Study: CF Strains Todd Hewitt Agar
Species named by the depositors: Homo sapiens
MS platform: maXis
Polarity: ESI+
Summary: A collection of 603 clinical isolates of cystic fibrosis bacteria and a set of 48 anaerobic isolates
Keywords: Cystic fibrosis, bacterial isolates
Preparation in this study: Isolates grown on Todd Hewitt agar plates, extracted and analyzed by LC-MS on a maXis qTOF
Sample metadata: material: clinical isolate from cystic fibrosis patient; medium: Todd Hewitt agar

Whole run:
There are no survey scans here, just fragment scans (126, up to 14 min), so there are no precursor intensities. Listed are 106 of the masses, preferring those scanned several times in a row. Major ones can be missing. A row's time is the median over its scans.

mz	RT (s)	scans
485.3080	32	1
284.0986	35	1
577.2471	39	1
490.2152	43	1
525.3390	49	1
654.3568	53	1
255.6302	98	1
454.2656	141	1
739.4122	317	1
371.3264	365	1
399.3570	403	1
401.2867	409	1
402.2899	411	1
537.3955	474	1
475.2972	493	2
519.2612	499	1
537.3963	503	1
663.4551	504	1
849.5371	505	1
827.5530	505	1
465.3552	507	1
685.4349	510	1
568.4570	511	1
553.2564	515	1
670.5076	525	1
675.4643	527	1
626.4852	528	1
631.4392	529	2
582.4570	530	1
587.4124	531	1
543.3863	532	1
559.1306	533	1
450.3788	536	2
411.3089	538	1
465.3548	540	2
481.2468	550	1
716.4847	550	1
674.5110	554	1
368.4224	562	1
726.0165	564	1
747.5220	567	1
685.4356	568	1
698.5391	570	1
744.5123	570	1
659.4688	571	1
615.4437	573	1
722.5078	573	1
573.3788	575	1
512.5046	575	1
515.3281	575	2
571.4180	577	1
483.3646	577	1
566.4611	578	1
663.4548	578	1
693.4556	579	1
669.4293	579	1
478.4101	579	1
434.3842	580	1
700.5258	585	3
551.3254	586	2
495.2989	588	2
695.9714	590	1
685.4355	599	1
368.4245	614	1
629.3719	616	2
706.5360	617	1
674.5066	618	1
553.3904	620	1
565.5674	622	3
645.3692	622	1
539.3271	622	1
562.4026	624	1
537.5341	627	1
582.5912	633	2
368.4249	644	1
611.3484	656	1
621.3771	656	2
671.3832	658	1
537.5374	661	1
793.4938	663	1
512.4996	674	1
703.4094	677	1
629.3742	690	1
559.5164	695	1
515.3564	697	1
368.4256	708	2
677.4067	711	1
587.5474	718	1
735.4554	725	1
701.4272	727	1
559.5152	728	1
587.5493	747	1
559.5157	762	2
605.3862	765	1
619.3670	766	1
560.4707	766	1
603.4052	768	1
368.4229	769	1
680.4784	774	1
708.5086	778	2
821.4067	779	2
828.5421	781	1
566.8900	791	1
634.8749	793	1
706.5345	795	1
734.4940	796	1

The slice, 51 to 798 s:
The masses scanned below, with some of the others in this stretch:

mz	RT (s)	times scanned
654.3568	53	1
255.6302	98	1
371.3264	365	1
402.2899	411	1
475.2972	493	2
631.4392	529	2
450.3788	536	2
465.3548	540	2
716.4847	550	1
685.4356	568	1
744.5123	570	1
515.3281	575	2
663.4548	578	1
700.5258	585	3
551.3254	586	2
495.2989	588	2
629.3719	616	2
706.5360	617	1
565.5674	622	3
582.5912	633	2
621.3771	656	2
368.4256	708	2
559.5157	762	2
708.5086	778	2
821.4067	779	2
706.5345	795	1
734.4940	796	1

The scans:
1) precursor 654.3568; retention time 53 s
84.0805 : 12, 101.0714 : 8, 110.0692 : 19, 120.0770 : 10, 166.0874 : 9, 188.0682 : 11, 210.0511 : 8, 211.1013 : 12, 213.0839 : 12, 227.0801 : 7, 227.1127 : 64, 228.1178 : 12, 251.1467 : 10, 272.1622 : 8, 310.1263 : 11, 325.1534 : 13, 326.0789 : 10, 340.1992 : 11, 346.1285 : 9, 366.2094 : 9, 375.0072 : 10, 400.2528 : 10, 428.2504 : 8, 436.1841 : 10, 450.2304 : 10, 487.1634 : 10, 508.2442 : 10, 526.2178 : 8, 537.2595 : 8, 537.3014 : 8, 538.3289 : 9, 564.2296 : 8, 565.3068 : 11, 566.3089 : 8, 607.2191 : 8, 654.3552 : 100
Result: By mass alone: 101.0714 C4H9N2O+, 84.0805 C5H10N+. Formula: undetermined. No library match.

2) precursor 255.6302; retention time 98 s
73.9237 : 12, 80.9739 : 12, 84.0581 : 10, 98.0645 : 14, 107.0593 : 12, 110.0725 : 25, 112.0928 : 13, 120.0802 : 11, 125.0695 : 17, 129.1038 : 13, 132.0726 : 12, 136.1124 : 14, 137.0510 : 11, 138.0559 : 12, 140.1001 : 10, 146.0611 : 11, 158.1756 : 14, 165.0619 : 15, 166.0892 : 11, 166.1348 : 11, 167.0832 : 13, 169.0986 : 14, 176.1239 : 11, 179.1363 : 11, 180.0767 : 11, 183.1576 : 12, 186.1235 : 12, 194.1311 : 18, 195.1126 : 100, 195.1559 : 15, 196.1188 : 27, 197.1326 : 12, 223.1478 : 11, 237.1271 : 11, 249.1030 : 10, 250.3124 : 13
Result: Formula: undetermined. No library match.

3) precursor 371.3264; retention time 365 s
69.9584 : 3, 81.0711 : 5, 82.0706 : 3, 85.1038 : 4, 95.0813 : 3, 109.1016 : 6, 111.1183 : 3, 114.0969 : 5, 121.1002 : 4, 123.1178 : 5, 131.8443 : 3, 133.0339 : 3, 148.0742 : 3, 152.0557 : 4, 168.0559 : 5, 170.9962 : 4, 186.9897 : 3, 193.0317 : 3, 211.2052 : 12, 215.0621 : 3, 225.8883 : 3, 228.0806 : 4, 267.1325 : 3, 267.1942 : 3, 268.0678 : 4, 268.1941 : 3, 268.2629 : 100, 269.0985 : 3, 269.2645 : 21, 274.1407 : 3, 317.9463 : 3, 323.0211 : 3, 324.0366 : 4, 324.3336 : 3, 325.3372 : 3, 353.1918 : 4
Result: Ion formula C21H43N2O3+; adduct and structure open. Estimated probability 0.99.
Annotated peaks: m/z 268.2629 C17H34NO+ | m/z 211.2052 C14H27O+ | m/z 109.1016 C8H13+

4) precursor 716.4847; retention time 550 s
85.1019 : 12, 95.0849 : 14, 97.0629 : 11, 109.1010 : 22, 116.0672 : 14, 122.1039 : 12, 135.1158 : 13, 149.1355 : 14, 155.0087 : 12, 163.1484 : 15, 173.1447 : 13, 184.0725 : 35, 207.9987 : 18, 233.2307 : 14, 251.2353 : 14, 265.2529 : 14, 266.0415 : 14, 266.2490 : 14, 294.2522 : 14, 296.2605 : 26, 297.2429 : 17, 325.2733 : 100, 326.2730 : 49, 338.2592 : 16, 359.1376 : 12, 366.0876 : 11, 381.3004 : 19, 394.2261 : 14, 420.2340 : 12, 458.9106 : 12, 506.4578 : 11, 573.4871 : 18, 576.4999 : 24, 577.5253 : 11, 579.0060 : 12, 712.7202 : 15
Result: Tentatively the lipid PS O-32:3 (C38H70NO9P, [M+H]+). Estimated probability 0.58.
Annotated peaks: m/z 576.4999 C36H66NO4+ | m/z 573.4871 C37H65O4+ | m/z 506.4578 C32H60NO3+ | m/z 420.2340 C16H39NO9P+ | m/z 381.3004 C23H41O4+ | m/z 359.1376 C20H24O4P+ | m/z 325.2733 C20H37O3+ | m/z 297.2429 C18H33O3+ | m/z 266.2490 C17H32NO+ | m/z 266.0415 C8H13NO7P+ | m/z 265.2529 C18H33O+ | m/z 251.2353 C17H31O+ | m/z 207.9987 C5H7NO6P+ | m/z 184.0725 C5H15NO4P+ | m/z 163.1484 C12H19+ | m/z 155.0087 C3H8O5P+ | m/z 135.1158 C10H15+ | m/z 109.1010 C8H13+ | m/z 95.0849 C7H11+ | m/z 85.1019 C6H13+

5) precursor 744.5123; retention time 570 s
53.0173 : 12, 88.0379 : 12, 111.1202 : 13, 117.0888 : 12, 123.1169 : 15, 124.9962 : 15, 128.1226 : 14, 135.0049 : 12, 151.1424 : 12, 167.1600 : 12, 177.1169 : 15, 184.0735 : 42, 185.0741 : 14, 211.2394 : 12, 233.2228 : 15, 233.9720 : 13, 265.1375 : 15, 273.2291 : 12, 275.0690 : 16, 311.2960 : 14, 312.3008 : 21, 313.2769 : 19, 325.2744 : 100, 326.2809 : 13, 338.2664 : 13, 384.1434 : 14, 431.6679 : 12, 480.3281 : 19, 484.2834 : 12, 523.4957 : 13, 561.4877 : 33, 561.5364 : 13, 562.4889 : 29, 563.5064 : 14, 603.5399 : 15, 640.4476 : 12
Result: Best ion formula, uncertain: C40H75NO9P+. This scan alone may not settle the call. Estimated probability 0.68.
Annotated peaks: m/z 561.4877 C36H65O4+ | m/z 484.2834 C25H43NO6P+ | m/z 480.3281 C27H46NO6+ | m/z 338.2664 C20H36NO3+ | m/z 325.2744 C20H37O3+ | m/z 311.2960 C20H39O2+ | m/z 123.1169 C9H15+

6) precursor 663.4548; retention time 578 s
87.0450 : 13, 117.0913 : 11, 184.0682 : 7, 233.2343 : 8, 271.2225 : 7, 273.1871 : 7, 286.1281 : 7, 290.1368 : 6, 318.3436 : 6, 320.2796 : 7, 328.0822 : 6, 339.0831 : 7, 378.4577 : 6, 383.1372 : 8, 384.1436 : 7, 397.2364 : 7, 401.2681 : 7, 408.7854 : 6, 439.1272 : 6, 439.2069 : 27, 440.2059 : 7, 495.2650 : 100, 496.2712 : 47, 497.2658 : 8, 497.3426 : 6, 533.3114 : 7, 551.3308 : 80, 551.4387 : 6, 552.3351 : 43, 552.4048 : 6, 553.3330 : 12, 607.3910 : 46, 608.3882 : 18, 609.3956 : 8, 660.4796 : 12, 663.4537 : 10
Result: Formula C42H63O4P, ion [M+H]+. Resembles Tris(2,4-di-tert-butylphenyl)phosphate (CC(C)(C)c1ccc(OP(=O)(Oc2ccc(C(C)(C)C)cc2C(C)(C)C)Oc2ccc(C(C)(C)C)cc2C(C)(C)C)c(C(C)(C)C)c1) but not peak for peak; possibly an isomer.
Annotated peaks: m/z 663.4537 C42H64O4P+ (precursor) | m/z 607.3910 C38H56O4P+ (loss of C4H8) | m/z 551.3308 C34H48O4P+ | m/z 495.2650 C30H40O4P+ | m/z 383.1372 C22H24O4P+

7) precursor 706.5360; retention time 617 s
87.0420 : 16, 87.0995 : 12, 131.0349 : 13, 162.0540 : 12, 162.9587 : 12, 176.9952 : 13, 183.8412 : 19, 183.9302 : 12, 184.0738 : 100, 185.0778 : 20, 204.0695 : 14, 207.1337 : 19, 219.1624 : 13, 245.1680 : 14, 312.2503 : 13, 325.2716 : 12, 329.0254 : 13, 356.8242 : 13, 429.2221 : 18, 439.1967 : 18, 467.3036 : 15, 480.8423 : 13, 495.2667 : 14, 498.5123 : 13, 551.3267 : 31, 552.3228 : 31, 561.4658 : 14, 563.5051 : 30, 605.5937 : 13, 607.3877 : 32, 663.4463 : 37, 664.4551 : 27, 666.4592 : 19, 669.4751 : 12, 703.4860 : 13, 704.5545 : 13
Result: [M+H]+ of PC 30:0, C38H76NO8P (rule-based lipid annotation).
Annotated peaks: m/z 563.5051 C36H67O4+ | m/z 325.2716 C20H37O3+ | m/z 312.2503 C18H34NO3+ | m/z 176.9952 C5H6O5P+ | m/z 162.0540 C9H8NO2+

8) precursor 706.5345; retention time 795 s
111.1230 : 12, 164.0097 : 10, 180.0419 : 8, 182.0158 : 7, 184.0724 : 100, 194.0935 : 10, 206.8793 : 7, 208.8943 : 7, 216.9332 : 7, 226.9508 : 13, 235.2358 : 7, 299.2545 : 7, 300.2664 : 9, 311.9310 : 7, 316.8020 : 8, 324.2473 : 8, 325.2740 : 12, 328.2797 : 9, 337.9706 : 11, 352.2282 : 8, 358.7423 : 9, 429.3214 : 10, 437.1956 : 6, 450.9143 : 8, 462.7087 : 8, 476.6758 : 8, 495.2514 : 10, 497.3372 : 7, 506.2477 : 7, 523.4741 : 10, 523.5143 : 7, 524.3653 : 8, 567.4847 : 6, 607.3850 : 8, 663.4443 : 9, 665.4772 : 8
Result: phosphatidylcholine; PC 30:0; C38H76NO8P; [M+H]+.
Annotated peaks: m/z 524.3653 C26H55NO7P+ | m/z 352.2282 C23H30NO2+ | m/z 325.2740 C20H37O3+ | m/z 300.2664 C21H34N+ | m/z 194.0935 C7H17NO3P+ | m/z 184.0724 C5H15NO4P+ | m/z 180.0419 C5H11NO4P+ | m/z 164.0097 C4H7NO4P+

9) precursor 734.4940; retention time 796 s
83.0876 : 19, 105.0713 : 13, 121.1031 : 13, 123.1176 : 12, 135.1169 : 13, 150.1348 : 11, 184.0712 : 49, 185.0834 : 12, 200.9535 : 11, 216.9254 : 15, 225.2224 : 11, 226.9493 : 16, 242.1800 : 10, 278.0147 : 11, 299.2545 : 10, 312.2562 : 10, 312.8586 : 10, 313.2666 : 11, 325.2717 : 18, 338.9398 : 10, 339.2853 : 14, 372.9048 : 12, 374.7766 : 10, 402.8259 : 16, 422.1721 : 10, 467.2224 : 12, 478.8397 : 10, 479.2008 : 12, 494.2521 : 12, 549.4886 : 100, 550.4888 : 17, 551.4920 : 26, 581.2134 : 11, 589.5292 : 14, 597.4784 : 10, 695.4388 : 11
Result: Level 3: PS 32:1 | C38H72NO10P | [M+H]+.
Annotated peaks: m/z 597.4784 C32H70O7P+ | m/z 549.4886 C35H65O4+ | m/z 494.2521 C22H41NO9P+ | m/z 479.2008 C21H36O10P+ | m/z 325.2717 C20H37O3+ | m/z 225.2224 C15H29O+ | m/z 135.1169 C10H15+ | m/z 123.1176 C9H15+

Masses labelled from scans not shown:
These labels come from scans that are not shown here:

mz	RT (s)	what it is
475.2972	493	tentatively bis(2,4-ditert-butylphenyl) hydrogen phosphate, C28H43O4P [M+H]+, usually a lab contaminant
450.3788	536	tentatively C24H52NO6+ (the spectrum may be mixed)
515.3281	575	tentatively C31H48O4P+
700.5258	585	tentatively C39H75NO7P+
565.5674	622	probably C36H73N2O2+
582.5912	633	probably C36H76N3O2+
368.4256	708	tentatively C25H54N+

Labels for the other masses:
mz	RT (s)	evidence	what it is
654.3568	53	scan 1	unlabelled
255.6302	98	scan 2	unlabelled
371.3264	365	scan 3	C21H43N2O3+
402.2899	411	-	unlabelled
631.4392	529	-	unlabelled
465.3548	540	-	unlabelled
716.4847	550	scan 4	tentatively PS O-32:3, C38H70NO9P [M+H]+
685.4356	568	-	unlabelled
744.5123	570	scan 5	tentatively C40H75NO9P+
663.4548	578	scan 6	tentatively Tris(2,4-di-tert-butylphenyl)phosphate or an isomer, C42H63O4P [M+H]+, usually a lab contaminant
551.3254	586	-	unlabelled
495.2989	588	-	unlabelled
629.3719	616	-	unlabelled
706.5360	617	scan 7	PC 30:0, C38H76NO8P [M+H]+
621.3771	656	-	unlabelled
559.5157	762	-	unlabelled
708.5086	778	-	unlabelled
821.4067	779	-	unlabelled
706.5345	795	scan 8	PC 30:0, C38H76NO8P [M+H]+
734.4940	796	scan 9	PS 32:1, C38H72NO10P [M+H]+